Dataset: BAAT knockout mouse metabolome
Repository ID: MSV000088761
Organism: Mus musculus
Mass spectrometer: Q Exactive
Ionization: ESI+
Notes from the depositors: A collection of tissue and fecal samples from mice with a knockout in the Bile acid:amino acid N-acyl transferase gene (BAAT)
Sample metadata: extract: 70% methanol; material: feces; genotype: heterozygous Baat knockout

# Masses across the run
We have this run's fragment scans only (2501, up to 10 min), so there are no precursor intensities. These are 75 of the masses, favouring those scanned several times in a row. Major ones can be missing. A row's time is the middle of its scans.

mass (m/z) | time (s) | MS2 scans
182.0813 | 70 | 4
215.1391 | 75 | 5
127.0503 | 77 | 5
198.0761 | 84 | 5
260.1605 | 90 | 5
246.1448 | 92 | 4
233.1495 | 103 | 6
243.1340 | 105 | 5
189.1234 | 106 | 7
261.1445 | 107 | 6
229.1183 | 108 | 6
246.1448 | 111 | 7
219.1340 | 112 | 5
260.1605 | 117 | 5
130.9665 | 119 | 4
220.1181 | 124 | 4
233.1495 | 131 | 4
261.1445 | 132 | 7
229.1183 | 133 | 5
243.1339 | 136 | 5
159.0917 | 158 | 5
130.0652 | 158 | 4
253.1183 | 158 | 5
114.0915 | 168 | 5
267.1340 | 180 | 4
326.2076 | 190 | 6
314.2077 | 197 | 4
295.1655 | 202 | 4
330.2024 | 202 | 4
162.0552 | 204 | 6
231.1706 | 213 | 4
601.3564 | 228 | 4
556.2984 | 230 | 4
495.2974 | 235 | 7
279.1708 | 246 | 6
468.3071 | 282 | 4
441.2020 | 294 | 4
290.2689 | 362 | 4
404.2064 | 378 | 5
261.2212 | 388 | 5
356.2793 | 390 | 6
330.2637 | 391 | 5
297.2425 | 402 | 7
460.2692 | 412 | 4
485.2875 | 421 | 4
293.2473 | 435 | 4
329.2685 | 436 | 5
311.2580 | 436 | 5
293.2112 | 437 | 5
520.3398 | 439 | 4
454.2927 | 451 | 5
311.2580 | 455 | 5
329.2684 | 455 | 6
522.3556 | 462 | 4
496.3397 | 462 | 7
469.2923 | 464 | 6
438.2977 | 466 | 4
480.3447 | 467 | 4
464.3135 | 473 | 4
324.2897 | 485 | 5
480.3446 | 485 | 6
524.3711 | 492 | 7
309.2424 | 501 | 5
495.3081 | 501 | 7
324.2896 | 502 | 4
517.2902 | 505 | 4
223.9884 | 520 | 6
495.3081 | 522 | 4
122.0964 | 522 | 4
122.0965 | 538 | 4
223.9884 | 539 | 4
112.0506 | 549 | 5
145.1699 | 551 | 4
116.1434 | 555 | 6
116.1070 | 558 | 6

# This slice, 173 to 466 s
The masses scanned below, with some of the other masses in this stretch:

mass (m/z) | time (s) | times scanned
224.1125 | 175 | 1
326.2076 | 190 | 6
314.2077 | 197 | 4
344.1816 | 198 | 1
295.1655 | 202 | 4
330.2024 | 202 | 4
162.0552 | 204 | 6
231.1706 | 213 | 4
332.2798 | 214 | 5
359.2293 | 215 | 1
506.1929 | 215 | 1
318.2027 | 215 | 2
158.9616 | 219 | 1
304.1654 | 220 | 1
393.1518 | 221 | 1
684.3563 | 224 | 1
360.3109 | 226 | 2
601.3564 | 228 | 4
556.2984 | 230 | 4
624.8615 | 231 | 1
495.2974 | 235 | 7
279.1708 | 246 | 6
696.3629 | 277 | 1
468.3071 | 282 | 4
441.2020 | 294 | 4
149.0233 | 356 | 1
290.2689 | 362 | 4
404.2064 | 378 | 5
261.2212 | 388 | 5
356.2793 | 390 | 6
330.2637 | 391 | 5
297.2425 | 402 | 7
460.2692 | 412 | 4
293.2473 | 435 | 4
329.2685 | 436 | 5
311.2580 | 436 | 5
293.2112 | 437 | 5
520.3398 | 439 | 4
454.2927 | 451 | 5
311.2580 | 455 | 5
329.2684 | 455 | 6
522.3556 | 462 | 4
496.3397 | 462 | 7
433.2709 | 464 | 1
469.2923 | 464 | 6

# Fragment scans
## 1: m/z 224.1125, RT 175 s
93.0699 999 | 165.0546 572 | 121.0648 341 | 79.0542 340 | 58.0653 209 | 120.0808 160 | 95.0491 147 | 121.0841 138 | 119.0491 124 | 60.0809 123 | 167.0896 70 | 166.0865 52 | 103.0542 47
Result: By mass alone: 60.0809 C3H10N+, 58.0653 C3H8N+.

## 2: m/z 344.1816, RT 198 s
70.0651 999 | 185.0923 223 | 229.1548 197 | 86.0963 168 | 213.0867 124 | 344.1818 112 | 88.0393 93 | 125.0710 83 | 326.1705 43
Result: [M+H]+ of C15H25N3O6; a weak lead is Asp-Pro-Ile, CCC(C)C(NC(=O)C1CCCN1C(=O)C(N)CC(=O)O)C(=O)O or something close to it. Likely class: Carboxylic acids and derivatives.
Ranked candidates for C15H25N3O6 [M+H]+:
- Asp-Pro-Ile, CCC(C)C(NC(=O)C1CCCN1C(=O)C(N)CC(=O)O)C(=O)O 0.24
- Asp-Pro-Leu, CC(C)CC(NC(=O)C1CCCN1C(=O)C(N)CC(=O)O)C(=O)O 0.16
- none of these 0.60
Assigned peaks:
- 70.0651 = C4H8N+
- 86.0963 = C5H12N+
- 88.0393 = C3H6NO2+
- 125.0710 = C6H9N2O+
- 185.0923 = C8H13N2O3+
- 213.0867 = C9H13N2O4+
- 229.1548 = C11H21N2O3+
- 326.1705 = C15H24N3O5+ loss of H2O
- 344.1818 = C15H26N3O6+ precursor

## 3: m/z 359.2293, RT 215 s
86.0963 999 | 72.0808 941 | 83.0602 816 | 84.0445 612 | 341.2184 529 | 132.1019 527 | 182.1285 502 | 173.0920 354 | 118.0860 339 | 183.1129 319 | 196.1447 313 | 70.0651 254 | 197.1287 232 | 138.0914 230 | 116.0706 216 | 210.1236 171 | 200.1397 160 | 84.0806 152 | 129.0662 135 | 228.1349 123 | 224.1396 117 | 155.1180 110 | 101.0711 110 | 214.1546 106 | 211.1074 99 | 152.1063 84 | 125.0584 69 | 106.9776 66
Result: [M+H]+ of C16H30N4O5; a weak lead is Gln-Val-Leu, CC(C)CC(NC(=O)C(NC(=O)C(N)CCC(N)=O)C(C)C)C(=O)O or something close to it.
Ranked candidates for C16H30N4O5 [M+H]+:
- Gln-Val-Leu, CC(C)CC(NC(=O)C(NC(=O)C(N)CCC(N)=O)C(C)C)C(=O)O 0.26
- Gln-Val-Ile, CCC(C)C(NC(=O)C(NC(=O)C(N)CCC(N)=O)C(C)C)C(=O)O 0.07
- none of these 0.67
Assigned peaks:
- 70.0651 = C4H8N+
- 72.0808 = C4H10N+
- 83.0602 = C4H7N2+
- 84.0445 = C4H6NO+
- 84.0806 = C5H10N+
- 86.0963 = C5H12N+
- 101.0711 = C4H9N2O+
- 116.0706 = C5H10NO2+
- 118.0860 = C5H12NO2+
- 129.0662 = C5H9N2O2+
- 132.1019 = C6H14NO2+
- 138.0914 = C8H12NO+
- 152.1063 = C9H14NO+
- 155.1180 = C8H15N2O+
- 173.0920 = C7H13N2O3+
- 182.1285 = C9H16N3O+
- 183.1129 = C9H15N2O2+
- 196.1447 = C10H18N3O+
- 197.1287 = C10H17N2O2+
- 200.1397 = C9H18N3O2+
- 210.1236 = C10H16N3O2+
- 211.1074 = C10H15N2O3+
- 214.1546 = C10H20N3O2+
- 224.1396 = C11H18N3O2+
- 228.1349 = C10H18N3O3+
- 341.2184 = C16H29N4O4+ loss of H2O

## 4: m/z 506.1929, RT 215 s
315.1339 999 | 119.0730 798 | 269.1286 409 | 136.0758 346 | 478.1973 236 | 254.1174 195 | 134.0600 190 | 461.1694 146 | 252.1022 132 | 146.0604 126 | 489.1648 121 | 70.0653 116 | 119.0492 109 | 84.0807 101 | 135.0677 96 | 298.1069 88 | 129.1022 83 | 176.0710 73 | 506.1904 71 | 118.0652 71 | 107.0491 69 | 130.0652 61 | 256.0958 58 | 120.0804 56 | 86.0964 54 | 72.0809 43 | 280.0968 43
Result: C27H28N3O7+; most likely C27H27N3O7 as [M+H]+. No structure assigned. Likely class: Carboxylic acids and derivatives.
Ranked candidates for C27H27N3O7 [M+H]+:
- NC1Cc2ccc(O)c(c2)Oc2ccc(cc2)CC(C(=O)O)NC(=O)C(Cc2ccc(O)cc2)NC1=O (in silico) 0.12
- none of these 0.88
Assigned peaks:
- 70.0653 = C4H8N+
- 72.0809 = C4H10N+
- 84.0807 = C5H10N+
- 86.0964 = C5H12N+
- 107.0491 = C7H7O+
- 118.0652 = C8H8N+
- 119.0492 = C8H7O+
- 119.0730 = C8H9N+•
- 120.0804 = C8H10N+
- 129.1022 = C6H13N2O+
- 130.0652 = C9H8N+
- 134.0600 = C8H8NO+
- 136.0758 = C8H10NO+
- 146.0604 = C9H8NO+
- 176.0710 = C10H10NO2+
- 252.1022 = C16H14NO2+
- 254.1174 = C16H16NO2+
- 269.1286 = C16H17N2O2+
- 280.0968 = C17H14NO3+
- 298.1069 = C17H16NO4+
- 315.1339 = C17H19N2O4+
- 461.1694 = C26H25N2O6+ loss of CH3NO
- 478.1973 = C26H28N3O6+ loss of CO
- 489.1648 = C27H25N2O7+ loss of NH3
- 506.1904 = C27H28N3O7+ precursor

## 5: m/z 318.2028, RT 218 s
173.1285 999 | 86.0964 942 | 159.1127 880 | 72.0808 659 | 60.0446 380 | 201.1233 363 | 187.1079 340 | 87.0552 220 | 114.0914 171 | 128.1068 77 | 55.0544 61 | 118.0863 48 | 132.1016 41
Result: C14H28N3O5+; most likely C14H27N3O5 as [M+H]+. No structure assigned. Likely class: Carboxylic acids and derivatives.
Ranked candidates for C14H27N3O5 [M+H]+:
- Ser-Val-Ile, CCC(C)C(NC(=O)C(NC(=O)C(N)CO)C(C)C)C(=O)O 0.20
- Ser-Val-Leu, CC(C)CC(NC(=O)C(NC(=O)C(N)CO)C(C)C)C(=O)O 0.15
- Ser-Leu-Val, CC(C)CC(NC(=O)C(N)CO)C(=O)NC(C(=O)O)C(C)C 0.07
- none of these 0.58
Assigned peaks:
- 55.0544 = C4H7+
- 60.0446 = C2H6NO+
- 72.0808 = C4H10N+
- 86.0964 = C5H12N+
- 87.0552 = C3H7N2O+
- 114.0914 = C6H12NO+
- 118.0863 = C5H12NO2+
- 128.1068 = C7H14NO+
- 132.1016 = C6H14NO2+
- 159.1127 = C7H15N2O2+
- 173.1285 = C8H17N2O2+
- 187.1079 = C8H15N2O3+
- 201.1233 = C9H17N2O3+

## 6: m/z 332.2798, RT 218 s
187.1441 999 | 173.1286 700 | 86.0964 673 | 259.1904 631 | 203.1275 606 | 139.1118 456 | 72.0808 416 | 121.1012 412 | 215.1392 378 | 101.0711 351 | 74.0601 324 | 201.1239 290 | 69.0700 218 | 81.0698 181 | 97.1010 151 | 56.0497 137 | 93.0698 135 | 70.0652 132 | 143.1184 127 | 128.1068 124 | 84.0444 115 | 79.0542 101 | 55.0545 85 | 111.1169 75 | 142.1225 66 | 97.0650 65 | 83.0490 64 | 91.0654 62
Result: The ion is C18H38NO4+.
Assigned peaks:
- 55.0545 = C4H7+
- 69.0700 = C5H9+
- 79.0542 = C6H7+
- 81.0698 = C6H9+
- 83.0490 = C5H7O+
- 93.0698 = C7H9+
- 97.0650 = C6H9O+
- 97.1010 = C7H13+
- 111.1169 = C8H15+
- 121.1012 = C9H13+
- 139.1118 = C9H15O+
- 203.1275 = C10H19O4+
- 259.1904 = C14H27O4+ loss of C4H11N

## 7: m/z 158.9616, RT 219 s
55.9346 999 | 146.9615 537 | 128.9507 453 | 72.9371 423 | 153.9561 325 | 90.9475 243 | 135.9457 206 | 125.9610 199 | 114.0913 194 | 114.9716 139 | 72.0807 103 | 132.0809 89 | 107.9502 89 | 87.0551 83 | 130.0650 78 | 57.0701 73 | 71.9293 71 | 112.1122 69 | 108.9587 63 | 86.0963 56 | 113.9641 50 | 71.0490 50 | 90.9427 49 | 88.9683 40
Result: Likely salt cluster ion.

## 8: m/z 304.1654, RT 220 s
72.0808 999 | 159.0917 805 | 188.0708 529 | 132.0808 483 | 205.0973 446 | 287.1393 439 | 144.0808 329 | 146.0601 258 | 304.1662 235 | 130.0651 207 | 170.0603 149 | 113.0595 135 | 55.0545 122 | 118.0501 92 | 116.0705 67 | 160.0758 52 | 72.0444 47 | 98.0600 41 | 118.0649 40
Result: Likely tryptophylvaline, CC(C)C(NC(=O)C(N)Cc1c[nH]c2ccccc12)C(=O)O or a close isomer (C16H21N3O3, [M+H]+). Likely class: Carboxylic acids and derivatives.
Assigned peaks:
- 55.0545 = C4H7+
- 72.0444 = C3H6NO+
- 72.0808 = C4H10N+
- 98.0600 = C5H8NO+
- 113.0595 = C6H9O2+
- 116.0705 = C5H10NO2+
- 118.0501 = C4H8NO3+
- 118.0649 = C8H8N+
- 130.0651 = C9H8N+
- 132.0808 = C9H10N+
- 144.0808 = C10H10N+
- 146.0601 = C9H8NO+
- 159.0917 = C10H11N2+
- 160.0758 = C10H10NO+
- 170.0603 = C11H8NO+
- 188.0708 = C11H10NO2+
- 205.0973 = C11H13N2O2+ loss of C5H9NO
- 287.1393 = C16H19N2O3+ loss of NH3
- 304.1662 = C16H22N3O3+ precursor

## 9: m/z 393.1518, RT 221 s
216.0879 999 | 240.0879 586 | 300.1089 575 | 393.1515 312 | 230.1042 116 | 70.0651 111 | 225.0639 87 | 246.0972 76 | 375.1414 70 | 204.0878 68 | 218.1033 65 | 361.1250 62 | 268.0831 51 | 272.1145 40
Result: [M+H]+ of C16H20N6O6; best candidate, uncertain: COC(=O)NC(C(=O)OC)C(O)Cc1c(C)nc2n(C)c3nc[nH]c3c(=O)n12. Likely class: Carboxylic acids and derivatives.
Ranked candidates for C16H20N6O6 [M+H]+:
- COC(=O)NC(C(=O)OC)C(O)Cc1c(C)nc2n(C)c3nc[nH]c3c(=O)n12 0.65
- COC(=O)NC(CC(O)c1c(C)nc2n(C)c3nc[nH]c3c(=O)n12)C(=O)OC (in silico) 0.03
- none of these 0.32
Assigned peaks:
- 70.0651 = C4H8N+
- 204.0878 = C9H10N5O+
- 216.0879 = C10H10N5O+
- 218.1033 = C10H12N5O+
- 230.1042 = C11H12N5O+
- 240.0879 = C12H10N5O+
- 246.0972 = C10H16NO6+
- 268.0831 = C13H10N5O2+
- 272.1145 = C13H14N5O2+
- 300.1089 = C14H14N5O3+ loss of C2H7NO3
- 361.1250 = C15H17N6O5+ loss of CH4O
- 375.1414 = C16H19N6O5+ loss of H2O
- 393.1515 = C16H21N6O6+ precursor

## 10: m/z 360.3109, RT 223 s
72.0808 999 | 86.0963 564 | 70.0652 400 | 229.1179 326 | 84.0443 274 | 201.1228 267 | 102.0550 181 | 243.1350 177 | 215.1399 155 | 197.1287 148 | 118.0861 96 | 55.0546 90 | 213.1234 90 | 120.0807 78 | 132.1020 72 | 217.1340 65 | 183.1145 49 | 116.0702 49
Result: Ion formula probably C20H42NO4+. This spectrum alone may not be enough to confirm it.
Ranked candidates for C20H41NO4 [M+H]+:
- CCCCCCCCCCCCCC(=O)NCCOCCOCCO (in silico) 0.13
- none of these 0.87
Assigned peaks:
- 55.0546 = C4H7+
- 70.0652 = C4H8N+
- 72.0808 = C4H10N+
- 84.0443 = C4H6NO+
- 86.0963 = C5H12N+
- 102.0550 = C4H8NO2+
- 116.0702 = C5H10NO2+
- 118.0861 = C5H12NO2+
- 120.0807 = C8H10N+
- 132.1020 = C6H14NO2+

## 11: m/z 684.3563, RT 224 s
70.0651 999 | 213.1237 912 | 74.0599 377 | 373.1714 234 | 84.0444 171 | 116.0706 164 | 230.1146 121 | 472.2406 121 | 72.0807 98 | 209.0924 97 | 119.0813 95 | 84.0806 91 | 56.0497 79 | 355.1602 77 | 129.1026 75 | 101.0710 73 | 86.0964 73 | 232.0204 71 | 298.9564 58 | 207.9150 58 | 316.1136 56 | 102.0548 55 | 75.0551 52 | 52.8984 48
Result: C30H50N7O11+; most likely C30H49N7O11 as [M+H]+. No structure assigned.
Ranked candidates for C30H49N7O11 [M+H]+:
- CC(=O)NC(C(=O)NC(C(=O)NC(CCC(N)=O)C(=O)NC(C(=O)N1CCCC1C(=O)N1CCCC1C(=O)O)C(C)C)C(C)O)C(C)O (in silico) 0.20
- none of these 0.80
Assigned peaks:
- 56.0497 = C3H6N+
- 70.0651 = C4H8N+
- 72.0807 = C4H10N+
- 74.0599 = C3H8NO+
- 75.0551 = C2H7N2O+
- 84.0444 = C4H6NO+
- 84.0806 = C5H10N+
- 86.0964 = C5H12N+
- 101.0710 = C4H9N2O+
- 102.0548 = C4H8NO2+
- 116.0706 = C5H10NO2+
- 119.0813 = C4H11N2O2+
- 129.1026 = C6H13N2O+
- 209.0924 = C10H13N2O3+
- 213.1237 = C10H17N2O3+
- 230.1146 = C10H12N7+
- 316.1136 = C12H18N3O7+
- 472.2406 = C20H34N5O8+

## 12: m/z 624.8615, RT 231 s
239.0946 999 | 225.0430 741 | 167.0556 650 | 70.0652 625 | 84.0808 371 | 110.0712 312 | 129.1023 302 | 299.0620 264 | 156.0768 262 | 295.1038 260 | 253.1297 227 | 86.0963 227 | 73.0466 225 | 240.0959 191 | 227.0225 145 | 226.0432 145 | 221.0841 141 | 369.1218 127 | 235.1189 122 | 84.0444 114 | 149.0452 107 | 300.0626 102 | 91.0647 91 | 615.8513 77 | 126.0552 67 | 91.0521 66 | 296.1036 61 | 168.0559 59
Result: By mass alone: 168.0559 C10H6N3+, 156.0768 C6H10N3O2+, 129.1023 C6H13N2O+, 126.0552 C6H8NO2+, 110.0712 C5H8N3+, 86.0963 C5H12N+, 84.0808 C5H10N+, 84.0444 C4H6NO+, 70.0652 C4H8N+. Possible markers: 110.0712 (histidine immonium), 86.0963 (leucine or isoleucine immonium), 84.0808 (lysine or pipecolate immonium).

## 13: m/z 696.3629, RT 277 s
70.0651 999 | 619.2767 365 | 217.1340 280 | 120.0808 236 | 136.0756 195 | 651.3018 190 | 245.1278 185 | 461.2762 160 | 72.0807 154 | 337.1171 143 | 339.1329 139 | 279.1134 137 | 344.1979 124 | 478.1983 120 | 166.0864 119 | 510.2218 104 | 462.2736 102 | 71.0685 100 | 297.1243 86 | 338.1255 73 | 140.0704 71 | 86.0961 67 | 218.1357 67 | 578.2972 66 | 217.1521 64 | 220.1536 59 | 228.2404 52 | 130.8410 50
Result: By mass alone: 166.0864 C9H12NO2+, 140.0704 C7H10NO2+, 136.0756 C8H10NO+, 120.0808 C8H10N+, 86.0961 C5H12N+, 72.0807 C4H10N+, 70.0651 C4H8N+. Possible markers: 136.0756 (tyrosine immonium), 120.0808 (phenylalanine immonium), 70.0651 (proline immonium).

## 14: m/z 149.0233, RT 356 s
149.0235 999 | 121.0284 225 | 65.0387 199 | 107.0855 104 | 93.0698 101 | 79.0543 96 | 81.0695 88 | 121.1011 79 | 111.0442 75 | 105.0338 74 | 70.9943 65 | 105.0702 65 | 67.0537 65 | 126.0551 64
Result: The ion is C8H5O3+.

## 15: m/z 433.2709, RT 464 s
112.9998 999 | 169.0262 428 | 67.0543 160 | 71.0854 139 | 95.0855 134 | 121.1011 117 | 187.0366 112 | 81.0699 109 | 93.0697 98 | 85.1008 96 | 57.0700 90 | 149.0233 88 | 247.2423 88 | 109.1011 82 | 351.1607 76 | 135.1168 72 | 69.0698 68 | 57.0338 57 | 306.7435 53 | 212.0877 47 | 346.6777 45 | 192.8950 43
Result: C22H42O6P+; most likely C22H41O6P as [M+H]+. No structure assigned.
Ranked candidates:
- CCCCCCCCC=CCCCCCCCC(=O)OCC1COP(=O)(OC)O1 as [M+H]+ 0.26
- CCCCCC=CCC=CCCCCCCC=COCC(O)COP(=O)(O)OC as [M+H]+ (in silico) 0.09
- CCCCCCCCC=CCCCCCCCC(=O)OCC(O)COP(=O)(O)OC as [M+H-H2O]+ 0.03
- none of these 0.62
Assigned peaks:
- 57.0338 = C3H5O+
- 57.0700 = C4H9+
- 67.0543 = C5H7+
- 69.0698 = C5H9+
- 71.0854 = C5H11+
- 81.0699 = C6H9+
- 85.1008 = C6H13+
- 93.0697 = C7H9+
- 95.0855 = C7H11+
- 109.1011 = C8H13+
- 112.9998 = CH6O4P+
- 121.1011 = C9H13+
- 135.1168 = C10H15+
- 149.0233 = C8H5O3+
- 169.0262 = C4H10O5P+
- 187.0366 = C4H12O6P+
- 247.2423 = C18H31+

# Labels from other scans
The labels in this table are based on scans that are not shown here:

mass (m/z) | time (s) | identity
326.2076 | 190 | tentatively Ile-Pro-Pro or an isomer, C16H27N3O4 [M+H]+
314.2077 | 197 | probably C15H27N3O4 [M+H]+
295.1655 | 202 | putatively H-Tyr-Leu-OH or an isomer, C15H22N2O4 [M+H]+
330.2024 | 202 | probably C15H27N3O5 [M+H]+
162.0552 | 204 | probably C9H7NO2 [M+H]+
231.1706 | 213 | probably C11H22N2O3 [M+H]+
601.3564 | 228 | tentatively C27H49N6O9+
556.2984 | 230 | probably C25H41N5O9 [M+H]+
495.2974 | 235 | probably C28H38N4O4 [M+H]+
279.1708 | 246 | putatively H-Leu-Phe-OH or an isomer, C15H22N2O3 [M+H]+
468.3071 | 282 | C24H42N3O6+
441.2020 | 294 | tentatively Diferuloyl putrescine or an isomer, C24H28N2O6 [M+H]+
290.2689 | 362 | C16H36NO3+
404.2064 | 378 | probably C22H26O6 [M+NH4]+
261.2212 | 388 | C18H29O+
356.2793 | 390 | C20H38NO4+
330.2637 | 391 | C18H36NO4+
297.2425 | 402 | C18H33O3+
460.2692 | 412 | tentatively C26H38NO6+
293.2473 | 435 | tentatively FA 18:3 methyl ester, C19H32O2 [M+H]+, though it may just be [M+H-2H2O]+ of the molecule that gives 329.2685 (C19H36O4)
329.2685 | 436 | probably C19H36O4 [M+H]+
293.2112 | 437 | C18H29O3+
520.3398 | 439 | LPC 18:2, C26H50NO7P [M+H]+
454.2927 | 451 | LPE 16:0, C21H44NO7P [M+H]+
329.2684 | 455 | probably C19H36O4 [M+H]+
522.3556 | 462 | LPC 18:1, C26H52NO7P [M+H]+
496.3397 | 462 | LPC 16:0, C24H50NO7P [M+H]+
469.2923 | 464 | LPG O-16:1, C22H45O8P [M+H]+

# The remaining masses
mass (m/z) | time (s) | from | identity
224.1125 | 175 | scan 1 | unknown
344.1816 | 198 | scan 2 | tentatively Asp-Pro-Ile or an isomer, C15H25N3O6 [M+H]+
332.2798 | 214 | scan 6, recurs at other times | C18H38NO4+ (perhaps background, or a peak's tail)
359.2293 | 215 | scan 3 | tentatively Gln-Val-Leu or an isomer, C16H30N4O5 [M+H]+
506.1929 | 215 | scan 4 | probably C27H27N3O7 [M+H]+
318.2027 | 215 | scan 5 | probably C14H27N3O5 [M+H]+
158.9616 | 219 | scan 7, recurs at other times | probably a salt cluster ion (perhaps background, or a peak's tail)
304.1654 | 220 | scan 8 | likely tryptophylvaline or an isomer, C16H21N3O3 [M+H]+
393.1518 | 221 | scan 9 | tentatively COC(=O)NC(C(=O)OC)C(O)Cc1c(C)nc2n(C)c3nc[nH]c3c(=O)n12, C16H20N6O6 [M+H]+
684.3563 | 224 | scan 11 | probably C30H49N7O11 [M+H]+
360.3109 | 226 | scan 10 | tentatively C20H42NO4+
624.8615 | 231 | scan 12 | unknown
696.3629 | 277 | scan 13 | unknown
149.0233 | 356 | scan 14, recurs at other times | probably C8H5O3+ (perhaps background, or a peak's tail)
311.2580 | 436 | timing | probably [M+H-H2O]+ of the molecule that gives 329.2685 (C19H36O4)
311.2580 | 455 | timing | probably [M+H-H2O]+ of the molecule that gives 329.2684 (C19H36O4)
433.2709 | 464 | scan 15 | probably C22H41O6P [M+H]+

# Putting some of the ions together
- At 436 s, 2 masses probably come from one molecule, C19H36O4: 329.2685 [M+H]+ and 311.2580 [M+H-H2O]+.
- At 455 s, 2 masses probably come from one molecule, C19H36O4: 329.2684 [M+H]+ and 311.2580 [M+H-H2O]+.